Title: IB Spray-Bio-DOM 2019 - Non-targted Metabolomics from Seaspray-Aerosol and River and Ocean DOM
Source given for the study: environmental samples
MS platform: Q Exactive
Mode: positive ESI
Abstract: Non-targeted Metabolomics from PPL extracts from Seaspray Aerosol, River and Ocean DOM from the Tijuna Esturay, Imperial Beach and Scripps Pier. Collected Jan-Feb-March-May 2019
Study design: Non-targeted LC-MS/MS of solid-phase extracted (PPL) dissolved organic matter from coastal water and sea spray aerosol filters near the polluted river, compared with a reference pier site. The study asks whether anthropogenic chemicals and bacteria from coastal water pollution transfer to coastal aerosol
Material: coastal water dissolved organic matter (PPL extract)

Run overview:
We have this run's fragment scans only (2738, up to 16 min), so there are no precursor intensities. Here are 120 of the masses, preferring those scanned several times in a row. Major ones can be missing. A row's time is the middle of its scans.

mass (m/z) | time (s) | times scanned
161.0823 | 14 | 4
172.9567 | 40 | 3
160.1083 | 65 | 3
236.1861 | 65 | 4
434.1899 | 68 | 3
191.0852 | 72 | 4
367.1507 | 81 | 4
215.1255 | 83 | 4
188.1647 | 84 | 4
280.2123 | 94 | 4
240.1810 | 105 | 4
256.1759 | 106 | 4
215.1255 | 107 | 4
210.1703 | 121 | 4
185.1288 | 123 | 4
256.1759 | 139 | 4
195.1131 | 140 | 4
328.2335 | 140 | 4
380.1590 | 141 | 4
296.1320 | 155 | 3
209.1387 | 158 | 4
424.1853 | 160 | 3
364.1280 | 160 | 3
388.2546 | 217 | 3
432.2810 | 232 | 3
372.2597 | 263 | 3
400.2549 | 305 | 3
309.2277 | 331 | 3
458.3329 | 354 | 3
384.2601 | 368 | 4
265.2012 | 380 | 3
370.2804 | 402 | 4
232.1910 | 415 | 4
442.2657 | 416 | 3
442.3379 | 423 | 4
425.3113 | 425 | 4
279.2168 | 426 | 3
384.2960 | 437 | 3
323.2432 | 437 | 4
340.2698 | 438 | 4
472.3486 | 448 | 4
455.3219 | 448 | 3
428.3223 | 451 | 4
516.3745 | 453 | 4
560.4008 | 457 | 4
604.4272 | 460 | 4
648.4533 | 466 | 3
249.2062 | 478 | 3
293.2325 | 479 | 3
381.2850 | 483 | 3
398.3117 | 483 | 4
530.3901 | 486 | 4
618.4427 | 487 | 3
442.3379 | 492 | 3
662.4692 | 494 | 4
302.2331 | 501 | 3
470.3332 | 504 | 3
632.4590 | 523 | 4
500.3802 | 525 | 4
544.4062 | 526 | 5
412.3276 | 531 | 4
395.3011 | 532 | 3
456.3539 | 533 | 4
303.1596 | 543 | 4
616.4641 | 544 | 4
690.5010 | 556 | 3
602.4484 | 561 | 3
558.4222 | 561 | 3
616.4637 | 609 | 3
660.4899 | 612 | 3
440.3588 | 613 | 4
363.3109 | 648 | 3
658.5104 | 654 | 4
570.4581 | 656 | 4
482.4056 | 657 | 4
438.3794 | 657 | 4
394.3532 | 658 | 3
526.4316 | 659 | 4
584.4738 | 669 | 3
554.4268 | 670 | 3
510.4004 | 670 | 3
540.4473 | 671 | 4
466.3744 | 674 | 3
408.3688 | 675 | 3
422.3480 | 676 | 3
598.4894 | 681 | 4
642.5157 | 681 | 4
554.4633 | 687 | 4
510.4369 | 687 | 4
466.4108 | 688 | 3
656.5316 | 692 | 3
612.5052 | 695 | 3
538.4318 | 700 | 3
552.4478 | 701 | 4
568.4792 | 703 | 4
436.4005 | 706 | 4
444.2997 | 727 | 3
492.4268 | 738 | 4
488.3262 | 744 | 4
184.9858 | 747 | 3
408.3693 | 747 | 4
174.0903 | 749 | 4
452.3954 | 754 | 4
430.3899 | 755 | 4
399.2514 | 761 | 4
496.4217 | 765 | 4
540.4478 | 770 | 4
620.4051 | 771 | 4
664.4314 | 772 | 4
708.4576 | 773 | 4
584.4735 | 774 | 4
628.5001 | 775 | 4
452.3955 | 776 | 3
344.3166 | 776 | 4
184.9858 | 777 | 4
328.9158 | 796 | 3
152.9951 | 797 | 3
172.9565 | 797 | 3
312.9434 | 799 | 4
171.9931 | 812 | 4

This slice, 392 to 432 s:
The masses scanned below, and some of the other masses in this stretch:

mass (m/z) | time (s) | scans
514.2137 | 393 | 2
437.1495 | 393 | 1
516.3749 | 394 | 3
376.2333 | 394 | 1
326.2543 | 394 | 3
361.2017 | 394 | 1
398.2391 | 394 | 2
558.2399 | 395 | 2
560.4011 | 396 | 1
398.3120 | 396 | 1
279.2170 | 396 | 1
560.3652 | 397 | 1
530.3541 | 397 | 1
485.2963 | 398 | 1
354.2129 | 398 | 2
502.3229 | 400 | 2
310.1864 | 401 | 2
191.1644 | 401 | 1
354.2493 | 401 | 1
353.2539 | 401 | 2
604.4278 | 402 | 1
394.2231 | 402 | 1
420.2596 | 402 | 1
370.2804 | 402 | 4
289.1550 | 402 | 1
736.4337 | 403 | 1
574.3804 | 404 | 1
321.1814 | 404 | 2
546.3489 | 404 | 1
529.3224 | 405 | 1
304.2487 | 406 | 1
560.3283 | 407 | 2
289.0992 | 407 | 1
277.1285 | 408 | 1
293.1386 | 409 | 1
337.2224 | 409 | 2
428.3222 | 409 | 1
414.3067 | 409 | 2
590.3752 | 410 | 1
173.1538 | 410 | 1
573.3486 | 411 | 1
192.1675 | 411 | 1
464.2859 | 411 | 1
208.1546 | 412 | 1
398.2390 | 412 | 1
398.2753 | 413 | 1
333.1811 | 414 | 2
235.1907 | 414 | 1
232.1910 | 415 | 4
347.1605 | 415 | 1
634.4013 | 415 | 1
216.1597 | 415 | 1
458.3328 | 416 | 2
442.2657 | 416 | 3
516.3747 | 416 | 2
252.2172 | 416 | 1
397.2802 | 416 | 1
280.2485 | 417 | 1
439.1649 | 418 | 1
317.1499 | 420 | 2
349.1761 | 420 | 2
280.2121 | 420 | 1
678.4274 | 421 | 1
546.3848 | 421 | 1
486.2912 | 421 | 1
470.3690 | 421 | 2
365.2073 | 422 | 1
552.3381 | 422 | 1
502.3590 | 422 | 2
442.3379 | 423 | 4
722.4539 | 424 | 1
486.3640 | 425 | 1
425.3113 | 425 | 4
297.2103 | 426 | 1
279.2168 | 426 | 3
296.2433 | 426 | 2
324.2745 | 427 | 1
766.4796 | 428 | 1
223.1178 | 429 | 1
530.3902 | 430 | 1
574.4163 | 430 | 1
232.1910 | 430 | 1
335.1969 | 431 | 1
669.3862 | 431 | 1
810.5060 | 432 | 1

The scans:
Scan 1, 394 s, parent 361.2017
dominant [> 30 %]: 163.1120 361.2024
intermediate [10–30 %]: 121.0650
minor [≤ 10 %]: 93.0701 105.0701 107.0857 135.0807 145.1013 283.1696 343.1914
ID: [M+H]+, C21H28O5, C12C(=O)CC3(C)C(CCC3(O)C(=O)CO)C1CCC1=CC(=O)CCC12C, Cortisone [level 2].
Peaks:
- m/z 93.0701 C7H9+
- m/z 105.0701 C8H9+
- m/z 107.0857 C8H11+
- m/z 121.0650 C8H9O+
- m/z 135.0807 C9H11O+
- m/z 145.1013 C11H13+
- m/z 163.1120 C11H15O+
- m/z 283.1696 C19H23O2+ (C2H6O3 lost)
- m/z 343.1914 C21H27O4+ (H2O lost)
- m/z 361.2024 C21H29O5+ (precursor)

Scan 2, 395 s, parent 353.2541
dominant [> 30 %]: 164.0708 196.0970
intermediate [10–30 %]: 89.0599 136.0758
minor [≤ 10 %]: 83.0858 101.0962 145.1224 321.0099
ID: Ion formula C17H37O7+; adduct and structure open. This ion alone may not settle the call. Some main peaks are unassigned, so the spectrum may be mixed.

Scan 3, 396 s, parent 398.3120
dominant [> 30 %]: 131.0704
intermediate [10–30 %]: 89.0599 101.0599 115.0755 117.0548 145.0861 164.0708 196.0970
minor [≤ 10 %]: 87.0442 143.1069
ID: Tentative composition C19H44NO7+. The call may need more than this one scan. (p = 0.59).
Peaks:
- m/z 87.0442 C4H7O2+
- m/z 89.0599 C4H9O2+
- m/z 101.0599 C5H9O2+
- m/z 115.0755 C6H11O2+
- m/z 117.0548 C5H9O3+
- m/z 131.0704 C6H11O3+
- m/z 143.1069 C8H15O2+
- m/z 145.0861 C7H13O3+
Ranked candidates for C19H40O7 [M+NH4]+:
- CCCCOCCOCCOCCOCCOCCOCCOCCC 0.13
- not listed 0.87

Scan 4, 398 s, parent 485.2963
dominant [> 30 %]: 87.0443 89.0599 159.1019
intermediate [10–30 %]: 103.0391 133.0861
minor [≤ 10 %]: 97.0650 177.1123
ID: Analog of undecaethylene glycol (OCCOCCOCCOCCOCCOCCOCCOCCOCCOCCOCCO); mass difference -18.0106, -H2O. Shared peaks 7, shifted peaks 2. That gives C22H45O11+. Treat the relationship as a lead only.
Peaks:
- m/z 87.0443 C4H7O2+
- m/z 89.0599 C4H9O2+
- m/z 159.1019 C8H15O3+
- m/z 177.1123 C8H17O4+

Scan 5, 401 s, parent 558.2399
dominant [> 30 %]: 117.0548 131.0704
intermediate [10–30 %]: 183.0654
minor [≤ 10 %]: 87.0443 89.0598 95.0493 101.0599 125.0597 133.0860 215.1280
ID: Ion C22H40NO15+; neutral C22H36O15, RDBE 5; structure open.
Peaks:
- m/z 87.0443 C4H7O2+
- m/z 89.0598 C4H9O2+
- m/z 95.0493 C6H7O+
- m/z 101.0599 C5H9O2+
- m/z 117.0548 C5H9O3+
- m/z 125.0597 C7H9O2+
- m/z 131.0704 C6H11O3+
- m/z 183.0654 C9H11O4+
- m/z 215.1280 C11H19O4+

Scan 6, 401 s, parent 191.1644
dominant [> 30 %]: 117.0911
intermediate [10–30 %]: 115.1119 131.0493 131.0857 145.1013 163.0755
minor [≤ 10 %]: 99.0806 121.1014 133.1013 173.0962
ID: Ion C10H23O3+, likely [M+H]+ of C10H22O3; structure open. (p = 0.93).
Peaks:
- m/z 99.0806 C6H11O+
- m/z 115.1119 C7H15O+ (C3H8O2 lost)
- m/z 117.0911 C6H13O2+ (C4H10O lost)
- m/z 121.1014 C9H13+

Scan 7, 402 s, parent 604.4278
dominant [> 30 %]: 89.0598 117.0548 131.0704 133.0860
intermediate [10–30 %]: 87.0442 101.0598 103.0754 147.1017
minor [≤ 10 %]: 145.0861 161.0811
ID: Ion C28H62NO12+, likely [M+NH4]+ of C28H58O12; structure open. (p = 0.97). Likely class: Organooxygen compounds.
Peaks:
- m/z 87.0442 C4H7O2+
- m/z 89.0598 C4H9O2+
- m/z 101.0598 C5H9O2+
- m/z 103.0754 C5H11O2+
- m/z 117.0548 C5H9O3+
- m/z 131.0704 C6H11O3+
- m/z 145.0861 C7H13O3+
- m/z 147.1017 C7H15O3+
- m/z 161.0811 C7H13O4+

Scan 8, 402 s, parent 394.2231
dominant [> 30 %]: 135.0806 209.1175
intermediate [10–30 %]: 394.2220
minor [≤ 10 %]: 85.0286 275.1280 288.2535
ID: Ion formula C21H32NO6+; adduct and structure open. (p = 1.00). Likely class: Benzene and substituted derivatives.
Peaks:
- m/z 85.0286 C4H5O2+
- m/z 135.0806 C9H11O+
- m/z 209.1175 C12H17O3+
- m/z 275.1280 C16H19O4+
- m/z 394.2220 C21H32NO6+ (precursor)

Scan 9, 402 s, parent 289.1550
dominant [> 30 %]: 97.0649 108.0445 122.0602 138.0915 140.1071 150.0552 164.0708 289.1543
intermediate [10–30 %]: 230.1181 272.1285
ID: Ion formula C16H21N2O3+; adduct and structure open. (p = 0.99).
Peaks:
- m/z 97.0649 C6H9O+
- m/z 108.0445 C6H6NO+
- m/z 122.0602 C7H8NO+
- m/z 138.0915 C8H12NO+
- m/z 140.1071 C8H14NO+
- m/z 150.0552 C8H8NO2+
- m/z 164.0708 C9H10NO2+
- m/z 230.1181 C14H16NO2+ (C2H5NO lost)
- m/z 272.1285 C16H18NO3+ (NH3 lost)
- m/z 289.1543 C16H21N2O3+ (precursor)

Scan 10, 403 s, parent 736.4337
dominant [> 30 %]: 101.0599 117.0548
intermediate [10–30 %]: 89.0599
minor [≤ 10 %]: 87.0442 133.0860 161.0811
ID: Ion C32H66NO17+, likely [M+NH4]+ of C32H62O17; structure open. (p = 0.92). Likely class: Carboxylic acids and derivatives.
Peaks:
- m/z 87.0442 C4H7O2+
- m/z 89.0599 C4H9O2+
- m/z 101.0599 C5H9O2+
- m/z 117.0548 C5H9O3+
- m/z 161.0811 C7H13O4+
Ranked candidates for C32H62O17 [M+NH4]+:
- CCOC(=O)CCOCCOCCOCCOCCOCCOCCOCCOCCOCCOCCOCCOCCOCC(=O)OC 0.18
- COC(=O)CCOCCOCCOCCOCCOCCOCCOCCOCCOCCOCCOCCOCCOCCC(=O)OC 0.16
- not listed 0.66

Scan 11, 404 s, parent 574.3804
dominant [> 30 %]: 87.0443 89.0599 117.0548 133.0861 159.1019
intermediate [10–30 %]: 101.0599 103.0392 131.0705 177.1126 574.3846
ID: Tentative composition C26H56NO12+. (p = 0.79).
Peaks:
- m/z 87.0443 C4H7O2+
- m/z 89.0599 C4H9O2+
- m/z 101.0599 C5H9O2+
- m/z 103.0392 C4H7O3+
- m/z 117.0548 C5H9O3+
- m/z 131.0705 C6H11O3+
- m/z 159.1019 C8H15O3+
- m/z 177.1126 C8H17O4+
- m/z 574.3846 C26H56NO12+ (precursor)

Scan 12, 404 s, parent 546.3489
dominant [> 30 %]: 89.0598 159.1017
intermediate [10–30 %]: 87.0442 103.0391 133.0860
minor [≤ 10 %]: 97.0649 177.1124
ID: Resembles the [M+NH4]+ spectrum of undecaethylene glycol (OCCOCCOCCOCCOCCOCCOCCOCCOCCOCCOCCO, m/z 520.3328); the precursor differs by +C2H2. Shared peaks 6, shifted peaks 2. Formula C24H48O12, [M+NH4]+. Treat the relationship as a lead only.
Peaks:
- m/z 87.0442 C4H7O2+
- m/z 89.0598 C4H9O2+
- m/z 159.1017 C8H15O3+
- m/z 177.1124 C8H17O4+

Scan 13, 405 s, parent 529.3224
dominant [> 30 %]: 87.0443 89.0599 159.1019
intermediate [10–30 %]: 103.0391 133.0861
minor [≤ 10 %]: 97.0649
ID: Elutes with scan 12, and together they fit one molecule, C24H48O12, as [M+NH4]+ there and [M+H]+ here. That would make the ion C24H49O12+.
Peaks:
- m/z 87.0443 C4H7O2+
- m/z 89.0599 C4H9O2+
- m/z 159.1019 C8H15O3+

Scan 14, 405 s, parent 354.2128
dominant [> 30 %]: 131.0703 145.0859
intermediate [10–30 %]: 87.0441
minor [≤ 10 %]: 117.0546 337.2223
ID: Ion C15H32NO8+, likely [M+NH4]+ of C15H28O8; structure open. (p = 0.83).
Peaks:
- m/z 87.0441 C4H7O2+
- m/z 117.0546 C5H9O3+
- m/z 131.0703 C6H11O3+
- m/z 145.0859 C7H13O3+

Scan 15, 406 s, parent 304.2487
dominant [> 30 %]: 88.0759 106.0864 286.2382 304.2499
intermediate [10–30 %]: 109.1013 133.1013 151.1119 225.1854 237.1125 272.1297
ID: Ion C16H34NO4+, likely [M+H]+ of C16H33NO4; structure open. (p = 0.96). Likely class: Fatty Acyls.
Peaks:
- m/z 88.0759 C4H10NO+
- m/z 106.0864 C4H12NO2+
- m/z 109.1013 C8H13+
- m/z 151.1119 C10H15O+
- m/z 225.1854 C14H25O2+
- m/z 286.2382 C16H32NO3+ (H2O lost)
- m/z 304.2499 C16H34NO4+ (precursor)
Ranked candidates for C16H33NO4 [M+H]+:
- O=C(CCCCCCCCCCCO)N(CCO)CCO (in silico) 0.09
- O=C(CCCCCCCCCCCO)OCCNCCO (in silico) 0.03
- not listed 0.88

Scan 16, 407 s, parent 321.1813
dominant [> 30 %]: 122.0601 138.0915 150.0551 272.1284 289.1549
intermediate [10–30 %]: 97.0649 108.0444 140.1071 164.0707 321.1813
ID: Ion C17H25N2O4+, likely [M+H]+ of C17H24N2O4; structure open. (p = 0.84).
Peaks:
- m/z 97.0649 C6H9O+
- m/z 108.0444 C6H6NO+
- m/z 122.0601 C7H8NO+
- m/z 138.0915 C8H12NO+
- m/z 140.1071 C8H14NO+
- m/z 150.0551 C8H8NO2+
- m/z 164.0707 C9H10NO2+
- m/z 272.1284 C16H18NO3+
- m/z 289.1549 C16H21N2O3+ (CH4O lost)
- m/z 321.1813 C17H25N2O4+ (precursor)

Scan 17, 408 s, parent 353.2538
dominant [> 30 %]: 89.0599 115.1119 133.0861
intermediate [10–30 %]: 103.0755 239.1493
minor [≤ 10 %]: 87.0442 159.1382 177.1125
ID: Ion C17H37O7+, likely [M+H]+ of C17H36O7; structure open. (p = 0.98).
Peaks:
- m/z 87.0442 C4H7O2+
- m/z 89.0599 C4H9O2+
- m/z 103.0755 C5H11O2+
- m/z 115.1119 C7H15O+
- m/z 159.1382 C9H19O2+
- m/z 177.1125 C8H17O4+
- m/z 239.1493 C10H23O6+

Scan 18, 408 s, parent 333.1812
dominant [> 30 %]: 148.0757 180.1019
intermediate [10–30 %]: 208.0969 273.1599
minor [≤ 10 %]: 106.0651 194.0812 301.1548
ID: Ion C18H25N2O4+, likely [M+H]+ of C18H24N2O4; structure open. (p = 0.96).
Peaks:
- m/z 106.0651 C7H8N+
- m/z 148.0757 C9H10NO+
- m/z 180.1019 C10H14NO2+
- m/z 194.0812 C10H12NO3+
- m/z 208.0969 C11H14NO3+
- m/z 273.1599 C16H21N2O2+ (C2H4O2 lost)
- m/z 301.1548 C17H21N2O3+ (CH4O lost)

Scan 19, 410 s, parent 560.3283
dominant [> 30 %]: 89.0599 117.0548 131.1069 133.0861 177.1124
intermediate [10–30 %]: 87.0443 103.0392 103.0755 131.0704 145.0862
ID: Ion C24H50NO13+, likely [M+NH4]+ of C24H46O13; structure open. (p = 0.98).
Peaks:
- m/z 87.0443 C4H7O2+
- m/z 89.0599 C4H9O2+
- m/z 103.0392 C4H7O3+
- m/z 103.0755 C5H11O2+
- m/z 117.0548 C5H9O3+
- m/z 131.0704 C6H11O3+
- m/z 131.1069 C7H15O2+
- m/z 145.0862 C7H13O3+
- m/z 177.1124 C8H17O4+

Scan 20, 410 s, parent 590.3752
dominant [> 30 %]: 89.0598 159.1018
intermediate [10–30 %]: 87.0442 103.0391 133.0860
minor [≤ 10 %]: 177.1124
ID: Ion C26H56NO13+, likely [M+NH4]+ of C26H52O13; structure open. (p = 0.99). Likely class: Carboxylic acids and derivatives.
Peaks:
- m/z 87.0442 C4H7O2+
- m/z 89.0598 C4H9O2+
- m/z 103.0391 C4H7O3+
- m/z 159.1018 C8H15O3+
- m/z 177.1124 C8H17O4+
Ranked candidates for C26H52O13 [M+NH4]+:
- CCCCOC(=O)COCCOCCOCCOCCOCCOCCOCCOCCOCCOCCO (in silico) 0.14
- not listed 0.86

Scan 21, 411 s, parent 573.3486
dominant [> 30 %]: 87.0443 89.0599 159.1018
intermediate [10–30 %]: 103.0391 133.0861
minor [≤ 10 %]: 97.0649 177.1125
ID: Appears at about the same time as scan 20, and together they fit one molecule, C26H52O13, as [M+NH4]+ there and [M+H]+ here. So this ion is probably C26H53O13+.
Peaks:
- m/z 87.0443 C4H7O2+
- m/z 89.0599 C4H9O2+
- m/z 97.0649 C6H9O+
- m/z 103.0391 C4H7O3+
- m/z 159.1018 C8H15O3+
- m/z 177.1125 C8H17O4+

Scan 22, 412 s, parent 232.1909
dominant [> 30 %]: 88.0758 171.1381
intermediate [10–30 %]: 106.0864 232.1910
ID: Ion formula C12H26NO3+; adduct and structure open. (p = 1.00). Likely class: Fatty Acyls.
Peaks:
- m/z 88.0758 C4H10NO+
- m/z 106.0864 C4H12NO2+
- m/z 171.1381 C10H19O2+ (C2H7NO lost)
- m/z 232.1910 C12H26NO3+ (precursor)

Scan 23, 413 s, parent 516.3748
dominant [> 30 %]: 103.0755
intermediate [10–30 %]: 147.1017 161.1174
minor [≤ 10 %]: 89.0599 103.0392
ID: Ion C24H54NO10+, likely [M+NH4]+ of C24H50O10; structure open. (p = 0.97). Likely class: Organooxygen compounds.
Peaks:
- m/z 89.0599 C4H9O2+
- m/z 103.0392 C4H7O3+
- m/z 103.0755 C5H11O2+
- m/z 147.1017 C7H15O3+
- m/z 161.1174 C8H17O3+

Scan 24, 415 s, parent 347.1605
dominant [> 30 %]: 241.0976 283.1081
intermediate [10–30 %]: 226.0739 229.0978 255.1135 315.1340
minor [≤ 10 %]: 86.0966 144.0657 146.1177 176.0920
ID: Ion C18H23N2O5+, likely [M+H]+ of C18H22N2O5; structure open. (p = 0.92).
Peaks:
- m/z 86.0966 C5H12N+
- m/z 144.0657 C6H10NO3+
- m/z 146.1177 C7H16NO2+
- m/z 176.0920 C7H14NO4+
- m/z 226.0739 C13H10N2O2+•
- m/z 229.0978 C13H13N2O2+
- m/z 241.0976 C14H13N2O2+
- m/z 255.1135 C15H15N2O2+ (C3H8O3 lost)
- m/z 283.1081 C16H15N2O3+
- m/z 315.1340 C17H19N2O4+ (CH4O lost)

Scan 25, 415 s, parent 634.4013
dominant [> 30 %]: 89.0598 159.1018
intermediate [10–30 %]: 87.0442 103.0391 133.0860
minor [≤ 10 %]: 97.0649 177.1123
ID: Ion C28H60NO14+, likely [M+NH4]+ of C28H56O14; structure open. (p = 1.00). Likely class: Carboxylic acids and derivatives.
Peaks:
- m/z 87.0442 C4H7O2+
- m/z 89.0598 C4H9O2+
- m/z 97.0649 C6H9O+
- m/z 103.0391 C4H7O3+
- m/z 159.1018 C8H15O3+
- m/z 177.1123 C8H17O4+
Ranked candidates for C28H56O14 [M+NH4]+:
- CCCCOC(=O)COCCOCCOCCOCCOCCOCCOCCOCCOCCOCCOCCO (in silico) 0.14
- CC(C)(C)OC(=O)COCCOCCOCCOCCOCCOCCOCCOCCOCCOCCOCCO 0.04
- not listed 0.82

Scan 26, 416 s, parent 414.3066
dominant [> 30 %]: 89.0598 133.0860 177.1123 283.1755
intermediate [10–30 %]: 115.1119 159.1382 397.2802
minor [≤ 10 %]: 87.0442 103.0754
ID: Ion C19H44NO8+, likely [M+NH4]+ of C19H40O8; structure open. (p = 0.99). Likely class: Organooxygen compounds.
Peaks:
- m/z 87.0442 C4H7O2+
- m/z 89.0598 C4H9O2+
- m/z 103.0754 C5H11O2+
- m/z 115.1119 C7H15O+
- m/z 159.1382 C9H19O2+
- m/z 177.1123 C8H17O4+
- m/z 283.1755 C12H27O7+
- m/z 397.2802 C19H41O8+ (NH3 lost)
Ranked candidates for C19H40O8 [M+NH4]+:
- CCCCOCC(C)OCCOCCOCCOCCOCCOCCO (in silico) 0.09
- CCCCOCCCOCCOCCOCCOCCOCCOCCO (in silico) 0.07
- not listed 0.84

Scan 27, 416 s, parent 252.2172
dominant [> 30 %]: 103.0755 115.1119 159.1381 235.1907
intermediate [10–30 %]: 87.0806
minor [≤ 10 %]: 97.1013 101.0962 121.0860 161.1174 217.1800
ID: Ion C12H30NO4+, likely [M+NH4]+ of C12H26O4; structure open. (p = 0.97). Likely class: Organooxygen compounds.
Peaks:
- m/z 87.0806 C5H11O+
- m/z 97.1013 C7H13+
- m/z 101.0962 C6H13O+
- m/z 103.0755 C5H11O2+
- m/z 115.1119 C7H15O+
- m/z 121.0860 C5H13O3+
- m/z 159.1381 C9H19O2+
- m/z 217.1800 C12H25O3+ (H2O + NH3 lost)
- m/z 235.1907 C12H27O4+ (NH3 lost)

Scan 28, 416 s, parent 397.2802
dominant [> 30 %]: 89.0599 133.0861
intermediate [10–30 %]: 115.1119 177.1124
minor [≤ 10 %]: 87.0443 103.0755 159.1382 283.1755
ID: Ion C19H41O8+, likely [M+H]+ of C19H40O8; structure open. (p = 0.99). Likely class: Organooxygen compounds.
Peaks:
- m/z 87.0443 C4H7O2+
- m/z 89.0599 C4H9O2+
- m/z 103.0755 C5H11O2+
- m/z 115.1119 C7H15O+
- m/z 159.1382 C9H19O2+
- m/z 177.1124 C8H17O4+
- m/z 283.1755 C12H27O7+
Ranked candidates for C19H40O8 [M+H]+:
- CCCCCOCCOCCOCCOCCOCCOCCOCCO 0.19
- CC(C)CCOCCOCCOCCOCCOCCOCCOCCO 0.08
- CCC(C)COCCOCCOCCOCCOCCOCCOCCO 0.06
- CCCCOCC(C)OCCOCCOCCOCCOCCOCCO (in silico) 0.03
- not listed 0.64

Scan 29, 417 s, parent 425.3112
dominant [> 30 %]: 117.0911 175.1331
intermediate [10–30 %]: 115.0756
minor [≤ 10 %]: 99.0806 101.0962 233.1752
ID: Ion formula C21H45O8+; adduct and structure open. (p = 1.00).
Peaks:
- m/z 99.0806 C6H11O+
- m/z 101.0962 C6H13O+
- m/z 115.0756 C6H11O2+
- m/z 117.0911 C6H13O2+
- m/z 175.1331 C9H19O3+
- m/z 233.1752 C12H25O4+

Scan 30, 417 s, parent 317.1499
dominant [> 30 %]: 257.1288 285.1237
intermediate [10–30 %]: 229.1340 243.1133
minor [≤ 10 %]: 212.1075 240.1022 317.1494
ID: Ion formula C17H21N2O4+; adduct and structure open. (p = 0.99).
Peaks:
- m/z 212.1075 C14H14NO+
- m/z 229.1340 C14H17N2O+ (C3H4O3 lost)
- m/z 240.1022 C15H14NO2+ (C2H7NO2 lost)
- m/z 243.1133 C14H15N2O2+ (C3H6O2 lost)
- m/z 257.1288 C15H17N2O2+ (C2H4O2 lost)
- m/z 285.1237 C16H17N2O3+ (CH4O lost)
- m/z 317.1494 C17H21N2O4+ (precursor)

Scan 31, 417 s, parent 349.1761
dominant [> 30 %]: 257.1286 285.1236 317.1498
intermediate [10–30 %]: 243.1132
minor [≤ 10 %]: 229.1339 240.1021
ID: Ion C18H25N2O5+, likely [M+H]+ of C18H24N2O5; structure open. (p = 0.93).
Peaks:
- m/z 229.1339 C14H17N2O+
- m/z 240.1021 C15H14NO2+
- m/z 243.1132 C14H15N2O2+
- m/z 257.1286 C15H17N2O2+ (C3H8O3 lost)
- m/z 285.1236 C16H17N2O3+
- m/z 317.1498 C17H21N2O4+ (CH4O lost)

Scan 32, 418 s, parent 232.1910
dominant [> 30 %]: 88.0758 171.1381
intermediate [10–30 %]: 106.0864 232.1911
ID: Ion formula C12H26NO3+; adduct and structure open. (p = 1.00). Likely class: Fatty Acyls.
Peaks:
- m/z 88.0758 C4H10NO+
- m/z 106.0864 C4H12NO2+
- m/z 171.1381 C10H19O2+ (C2H7NO lost)
- m/z 232.1911 C12H26NO3+ (precursor)

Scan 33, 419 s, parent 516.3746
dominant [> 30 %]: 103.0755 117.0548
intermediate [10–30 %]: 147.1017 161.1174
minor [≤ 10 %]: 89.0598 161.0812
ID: Ion C24H54NO10+, likely [M+NH4]+ of C24H50O10; structure open. (p = 0.96). Likely class: Organooxygen compounds.
Peaks:
- m/z 89.0598 C4H9O2+
- m/z 103.0755 C5H11O2+
- m/z 117.0548 C5H9O3+
- m/z 147.1017 C7H15O3+
- m/z 161.0812 C7H13O4+
- m/z 161.1174 C8H17O3+

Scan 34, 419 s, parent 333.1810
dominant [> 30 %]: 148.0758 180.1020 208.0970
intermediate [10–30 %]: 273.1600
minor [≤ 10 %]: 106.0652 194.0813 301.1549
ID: Ion C18H25N2O4+, likely [M+H]+ of C18H24N2O4; structure open. (p = 0.96).
Peaks:
- m/z 106.0652 C7H8N+
- m/z 148.0758 C9H10NO+
- m/z 180.1020 C10H14NO2+
- m/z 194.0813 C10H12NO3+
- m/z 208.0970 C11H14NO3+
- m/z 273.1600 C16H21N2O2+ (C2H4O2 lost)
- m/z 301.1549 C17H21N2O3+ (CH4O lost)

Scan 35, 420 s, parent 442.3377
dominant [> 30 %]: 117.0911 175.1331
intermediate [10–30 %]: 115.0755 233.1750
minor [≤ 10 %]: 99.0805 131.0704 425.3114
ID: [M+NH4]+ of C21H44O8; best candidate, uncertain: PPG (7), CC(O)COC(C)COC(C)COC(C)COC(C)COC(C)COC(C)CO. (p = 0.67). Likely class: Organooxygen compounds.
Peaks:
- m/z 99.0805 C6H11O+
- m/z 115.0755 C6H11O2+
- m/z 117.0911 C6H13O2+
- m/z 131.0704 C6H11O3+
- m/z 175.1331 C9H19O3+
- m/z 233.1750 C12H25O4+
- m/z 425.3114 C21H45O8+ (NH3 lost)
Ranked candidates for C21H44O8 [M+NH4]+:
- PPG (7), CC(O)COC(C)COC(C)COC(C)COC(C)COC(C)COC(C)CO 0.67
- CC(O)COCC(C)OCC(C)OCC(C)OCC(C)OCC(C)OCC(C)O 0.04
- not listed 0.29

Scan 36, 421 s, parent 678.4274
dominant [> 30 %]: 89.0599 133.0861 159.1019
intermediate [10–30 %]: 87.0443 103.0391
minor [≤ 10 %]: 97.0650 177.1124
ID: Ion C30H64NO15+, likely [M+NH4]+ of C30H60O15; structure open. (p = 1.00). Likely class: Carboxylic acids and derivatives.
Peaks:
- m/z 87.0443 C4H7O2+
- m/z 89.0599 C4H9O2+
- m/z 97.0650 C6H9O+
- m/z 103.0391 C4H7O3+
- m/z 159.1019 C8H15O3+
- m/z 177.1124 C8H17O4+

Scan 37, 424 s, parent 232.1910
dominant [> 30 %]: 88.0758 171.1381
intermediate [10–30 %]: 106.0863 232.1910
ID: Ion formula C12H26NO3+; adduct and structure open. (p = 1.00).
Peaks:
- m/z 88.0758 C4H10NO+
- m/z 106.0863 C4H12NO2+
- m/z 171.1381 C10H19O2+ (C2H7NO lost)
- m/z 232.1910 C12H26NO3+ (precursor)

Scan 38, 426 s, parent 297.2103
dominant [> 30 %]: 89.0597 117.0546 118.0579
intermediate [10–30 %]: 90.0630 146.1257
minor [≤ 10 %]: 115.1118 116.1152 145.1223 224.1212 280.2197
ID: Low-mass fragments fit 89.0597 C4H9O2+. Possible markers: 89.0597 (polyethylene glycol unit). No confident formula. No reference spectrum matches.

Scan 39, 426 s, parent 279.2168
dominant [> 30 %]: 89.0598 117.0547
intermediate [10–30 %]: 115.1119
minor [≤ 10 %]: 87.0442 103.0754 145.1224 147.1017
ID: Tentative composition C14H31O5+. (p = 0.83).
Peaks:
- m/z 87.0442 C4H7O2+
- m/z 89.0598 C4H9O2+
- m/z 103.0754 C5H11O2+
- m/z 115.1119 C7H15O+
- m/z 117.0547 C5H9O3+
- m/z 145.1224 C8H17O2+
- m/z 147.1017 C7H15O3+

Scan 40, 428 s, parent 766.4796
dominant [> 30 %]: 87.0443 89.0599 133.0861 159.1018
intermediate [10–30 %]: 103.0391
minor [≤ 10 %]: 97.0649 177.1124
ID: Low-mass fragments fit 159.1018 C8H15O3+, 103.0391 C4H7O3+, 89.0599 C4H9O2+, 87.0443 C4H7O2+. Possible markers: 89.0599 (polyethylene glycol unit). No confident formula. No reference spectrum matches.

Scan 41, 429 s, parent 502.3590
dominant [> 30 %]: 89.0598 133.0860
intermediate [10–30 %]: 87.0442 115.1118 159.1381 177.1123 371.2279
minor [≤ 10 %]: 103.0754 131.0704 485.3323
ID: Ion C23H52NO10+, likely [M+NH4]+ of C23H48O10; structure open. (p = 0.99). Likely class: Organooxygen compounds.
Peaks:
- m/z 87.0442 C4H7O2+
- m/z 89.0598 C4H9O2+
- m/z 103.0754 C5H11O2+
- m/z 115.1118 C7H15O+
- m/z 131.0704 C6H11O3+
- m/z 159.1381 C9H19O2+
- m/z 177.1123 C8H17O4+
- m/z 371.2279 C16H35O9+
- m/z 485.3323 C23H49O10+ (NH3 lost)
Ranked candidates for C23H48O10 [M+NH4]+:
- CCCCCOCCOCCOCCOCCOCCOCCOCCOCCOCCO 0.34
- CC(C)CCOCCOCCOCCOCCOCCOCCOCCOCCOCCO 0.15
- CCC(C)COCCOCCOCCOCCOCCOCCOCCOCCOCCO 0.11
- not listed 0.40

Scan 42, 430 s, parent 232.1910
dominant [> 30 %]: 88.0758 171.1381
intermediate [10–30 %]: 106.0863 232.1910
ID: Ion C12H26NO3+, likely [M+H]+ of C12H25NO3; structure open. (p = 1.00).
Peaks:
- m/z 88.0758 C4H10NO+
- m/z 106.0863 C4H12NO2+
- m/z 171.1381 C10H19O2+ (C2H7NO lost)
- m/z 232.1910 C12H26NO3+ (precursor)
Ranked candidates for C12H25NO3 [M+H]+:
- N,N-bis(2-hydroxyethyl)octanamide, CCCCCCCC(=O)N(CCO)CCO 0.41
- 2-(2-hydroxyethylamino)ethyl octanoate, CCCCCCCC(=O)OCCNCCO 0.20
- not listed 0.39

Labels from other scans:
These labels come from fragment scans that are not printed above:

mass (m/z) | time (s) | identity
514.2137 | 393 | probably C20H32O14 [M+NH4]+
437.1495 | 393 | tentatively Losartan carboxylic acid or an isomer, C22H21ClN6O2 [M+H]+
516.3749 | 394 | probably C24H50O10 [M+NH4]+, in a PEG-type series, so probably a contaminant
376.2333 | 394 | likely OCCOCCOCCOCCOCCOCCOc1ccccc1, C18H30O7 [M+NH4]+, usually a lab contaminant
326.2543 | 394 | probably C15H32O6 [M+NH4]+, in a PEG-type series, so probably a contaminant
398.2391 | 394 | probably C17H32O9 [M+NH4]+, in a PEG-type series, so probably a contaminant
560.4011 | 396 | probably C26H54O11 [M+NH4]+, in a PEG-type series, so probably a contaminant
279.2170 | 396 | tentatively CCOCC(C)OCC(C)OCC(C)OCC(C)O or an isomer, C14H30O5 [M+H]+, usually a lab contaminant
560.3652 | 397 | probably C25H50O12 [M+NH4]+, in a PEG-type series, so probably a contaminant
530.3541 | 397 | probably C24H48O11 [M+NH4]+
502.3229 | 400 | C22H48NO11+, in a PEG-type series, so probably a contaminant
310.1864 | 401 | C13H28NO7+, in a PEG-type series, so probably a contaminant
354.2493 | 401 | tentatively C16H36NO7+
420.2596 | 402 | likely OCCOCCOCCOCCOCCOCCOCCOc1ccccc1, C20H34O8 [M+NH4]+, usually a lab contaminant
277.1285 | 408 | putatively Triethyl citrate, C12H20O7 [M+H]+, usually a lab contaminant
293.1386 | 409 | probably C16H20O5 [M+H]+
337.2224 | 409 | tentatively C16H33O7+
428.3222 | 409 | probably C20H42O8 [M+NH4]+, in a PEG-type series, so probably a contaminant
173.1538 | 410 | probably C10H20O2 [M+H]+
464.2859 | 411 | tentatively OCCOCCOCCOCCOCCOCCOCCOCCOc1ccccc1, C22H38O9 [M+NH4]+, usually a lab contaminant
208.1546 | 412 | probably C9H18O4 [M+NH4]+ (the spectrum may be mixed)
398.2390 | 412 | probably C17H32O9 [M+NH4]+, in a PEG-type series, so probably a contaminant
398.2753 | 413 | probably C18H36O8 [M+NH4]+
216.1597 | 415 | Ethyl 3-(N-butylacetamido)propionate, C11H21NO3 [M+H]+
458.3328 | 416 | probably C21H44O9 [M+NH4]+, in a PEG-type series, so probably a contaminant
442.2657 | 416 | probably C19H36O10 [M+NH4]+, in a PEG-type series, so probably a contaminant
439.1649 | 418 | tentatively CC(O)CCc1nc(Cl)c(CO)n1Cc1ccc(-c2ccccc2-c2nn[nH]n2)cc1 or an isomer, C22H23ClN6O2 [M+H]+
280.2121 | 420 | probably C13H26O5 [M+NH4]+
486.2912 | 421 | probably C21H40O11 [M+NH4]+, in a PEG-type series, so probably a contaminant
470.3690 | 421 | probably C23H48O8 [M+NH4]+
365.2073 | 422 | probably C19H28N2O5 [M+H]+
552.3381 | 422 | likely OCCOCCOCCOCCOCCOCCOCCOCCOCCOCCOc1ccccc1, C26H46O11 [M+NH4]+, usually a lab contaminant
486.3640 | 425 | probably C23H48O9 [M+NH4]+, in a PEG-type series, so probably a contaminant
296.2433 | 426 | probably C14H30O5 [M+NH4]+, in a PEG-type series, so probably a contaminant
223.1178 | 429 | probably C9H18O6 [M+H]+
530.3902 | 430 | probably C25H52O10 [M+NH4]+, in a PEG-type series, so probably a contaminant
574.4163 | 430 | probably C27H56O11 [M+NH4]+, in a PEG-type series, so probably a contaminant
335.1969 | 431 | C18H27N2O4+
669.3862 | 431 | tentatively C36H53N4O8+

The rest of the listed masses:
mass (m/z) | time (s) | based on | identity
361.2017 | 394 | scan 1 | putatively Cortisone, C21H28O5 [M+H]+
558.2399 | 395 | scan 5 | C22H40NO15+
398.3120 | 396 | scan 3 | tentatively C19H44NO7+, in a PEG-type series, so probably a contaminant
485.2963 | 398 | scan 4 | C22H45O11+
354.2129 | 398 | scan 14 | probably C15H28O8 [M+NH4]+, in a PEG-type series, so probably a contaminant
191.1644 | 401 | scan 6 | probably C10H22O3 [M+H]+, in a PEG-type series, so probably a contaminant
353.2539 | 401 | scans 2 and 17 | probably C17H36O7 [M+H]+, in a PEG-type series, so probably a contaminant
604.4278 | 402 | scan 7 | probably C28H58O12 [M+NH4]+
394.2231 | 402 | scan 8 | C21H32NO6+
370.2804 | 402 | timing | probably [M+NH4]+ of the molecule that gives 353.2539 (C17H36O7), in a PEG-type series, so probably a contaminant
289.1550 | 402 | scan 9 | C16H21N2O3+
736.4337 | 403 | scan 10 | probably C32H62O17 [M+NH4]+
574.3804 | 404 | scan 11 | tentatively C26H56NO12+
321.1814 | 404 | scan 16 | probably C17H24N2O4 [M+H]+
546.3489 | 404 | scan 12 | probably C24H48O12 [M+NH4]+, in a PEG-type series, so probably a contaminant
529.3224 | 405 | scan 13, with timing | probably [M+H]+ of the molecule that gives 546.3489 (C24H48O12), in a PEG-type series, so probably a contaminant
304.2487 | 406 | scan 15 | probably C16H33NO4 [M+H]+
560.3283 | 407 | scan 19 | probably C24H46O13 [M+NH4]+
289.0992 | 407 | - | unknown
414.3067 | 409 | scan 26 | probably C19H40O8 [M+NH4]+, in a PEG-type series, so probably a contaminant
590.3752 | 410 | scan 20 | probably C26H52O13 [M+NH4]+, in a PEG-type series, so probably a contaminant
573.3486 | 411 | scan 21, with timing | probably [M+H]+ of the molecule that gives 590.3752 (C26H52O13), in a PEG-type series, so probably a contaminant
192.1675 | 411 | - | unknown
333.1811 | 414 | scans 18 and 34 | probably C18H24N2O4 [M+H]+
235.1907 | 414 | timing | probably [M+H]+ of the molecule that gives 252.2172 (C12H26O4), in a PEG-type series, so probably a contaminant
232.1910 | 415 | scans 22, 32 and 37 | C12H26NO3+
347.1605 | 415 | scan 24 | probably C18H22N2O5 [M+H]+
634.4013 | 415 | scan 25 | probably C28H56O14 [M+NH4]+, in a PEG-type series, so probably a contaminant
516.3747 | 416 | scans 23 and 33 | probably C24H50O10 [M+NH4]+, in a PEG-type series, so probably a contaminant
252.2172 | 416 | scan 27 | probably C12H26O4 [M+NH4]+, in a PEG-type series, so probably a contaminant
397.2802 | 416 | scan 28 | probably C19H40O8 [M+H]+, in a PEG-type series, so probably a contaminant
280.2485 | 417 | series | likely an ethoxylated polymer, in a series with steps of C2H4O
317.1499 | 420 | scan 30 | C17H21N2O4+
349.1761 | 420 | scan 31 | probably C18H24N2O5 [M+H]+
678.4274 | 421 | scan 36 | probably C30H60O15 [M+NH4]+, in a PEG-type series, so probably a contaminant
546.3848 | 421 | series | likely an ethoxylated polymer, in a series with steps of C2H4O
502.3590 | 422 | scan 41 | probably C23H48O10 [M+NH4]+, in a PEG-type series, so probably a contaminant
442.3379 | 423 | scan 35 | tentatively PPG (7), C21H44O8 [M+NH4]+, usually a lab contaminant
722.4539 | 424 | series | likely an ethoxylated polymer, in a series with steps of C2H4O
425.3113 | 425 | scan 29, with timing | probably [M+H]+ of the molecule that gives 442.3379 (tentatively PPG (7)), usually a lab contaminant
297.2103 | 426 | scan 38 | unknown
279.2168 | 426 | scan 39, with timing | probably [M+H]+ of the molecule that gives 296.2433 (C14H30O5), in a PEG-type series, so probably a contaminant
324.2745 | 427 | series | likely an ethoxylated polymer, in a series with steps of C2H4O
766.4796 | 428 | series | likely an ethoxylated polymer, in a series with steps of C2H4O
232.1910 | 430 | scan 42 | probably C12H25NO3 [M+H]+
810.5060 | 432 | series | likely an ethoxylated polymer, in a series with steps of C2H4O

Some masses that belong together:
- At 401 s, 2 masses probably come from one molecule, C17H36O7, in a PEG-type series, so probably a contaminant: 353.2539 [M+H]+ and 370.2804 [M+NH4]+.
- At 404 s, 2 masses probably come from one molecule, C24H48O12, in a PEG-type series, so probably a contaminant: 546.3489 [M+NH4]+ and 529.3224 [M+H]+.
- At 410 s, 2 masses probably come from one molecule, C26H52O13, in a PEG-type series, so probably a contaminant: 590.3752 [M+NH4]+ and 573.3486 [M+H]+.
- At 416 s, 2 masses probably come from one molecule, C12H26O4, in a PEG-type series, so probably a contaminant: 252.2172 [M+NH4]+ and 235.1907 [M+H]+.
- At 423 s, 2 masses probably come from one molecule, tentatively PPG (7) (C21H44O8), usually a lab contaminant: 442.3379 [M+NH4]+ and 425.3113 [M+H]+.
- At 426 s, 2 masses probably come from one molecule, C14H30O5, in a PEG-type series, so probably a contaminant: 296.2433 [M+NH4]+ and 279.2168 [M+H]+.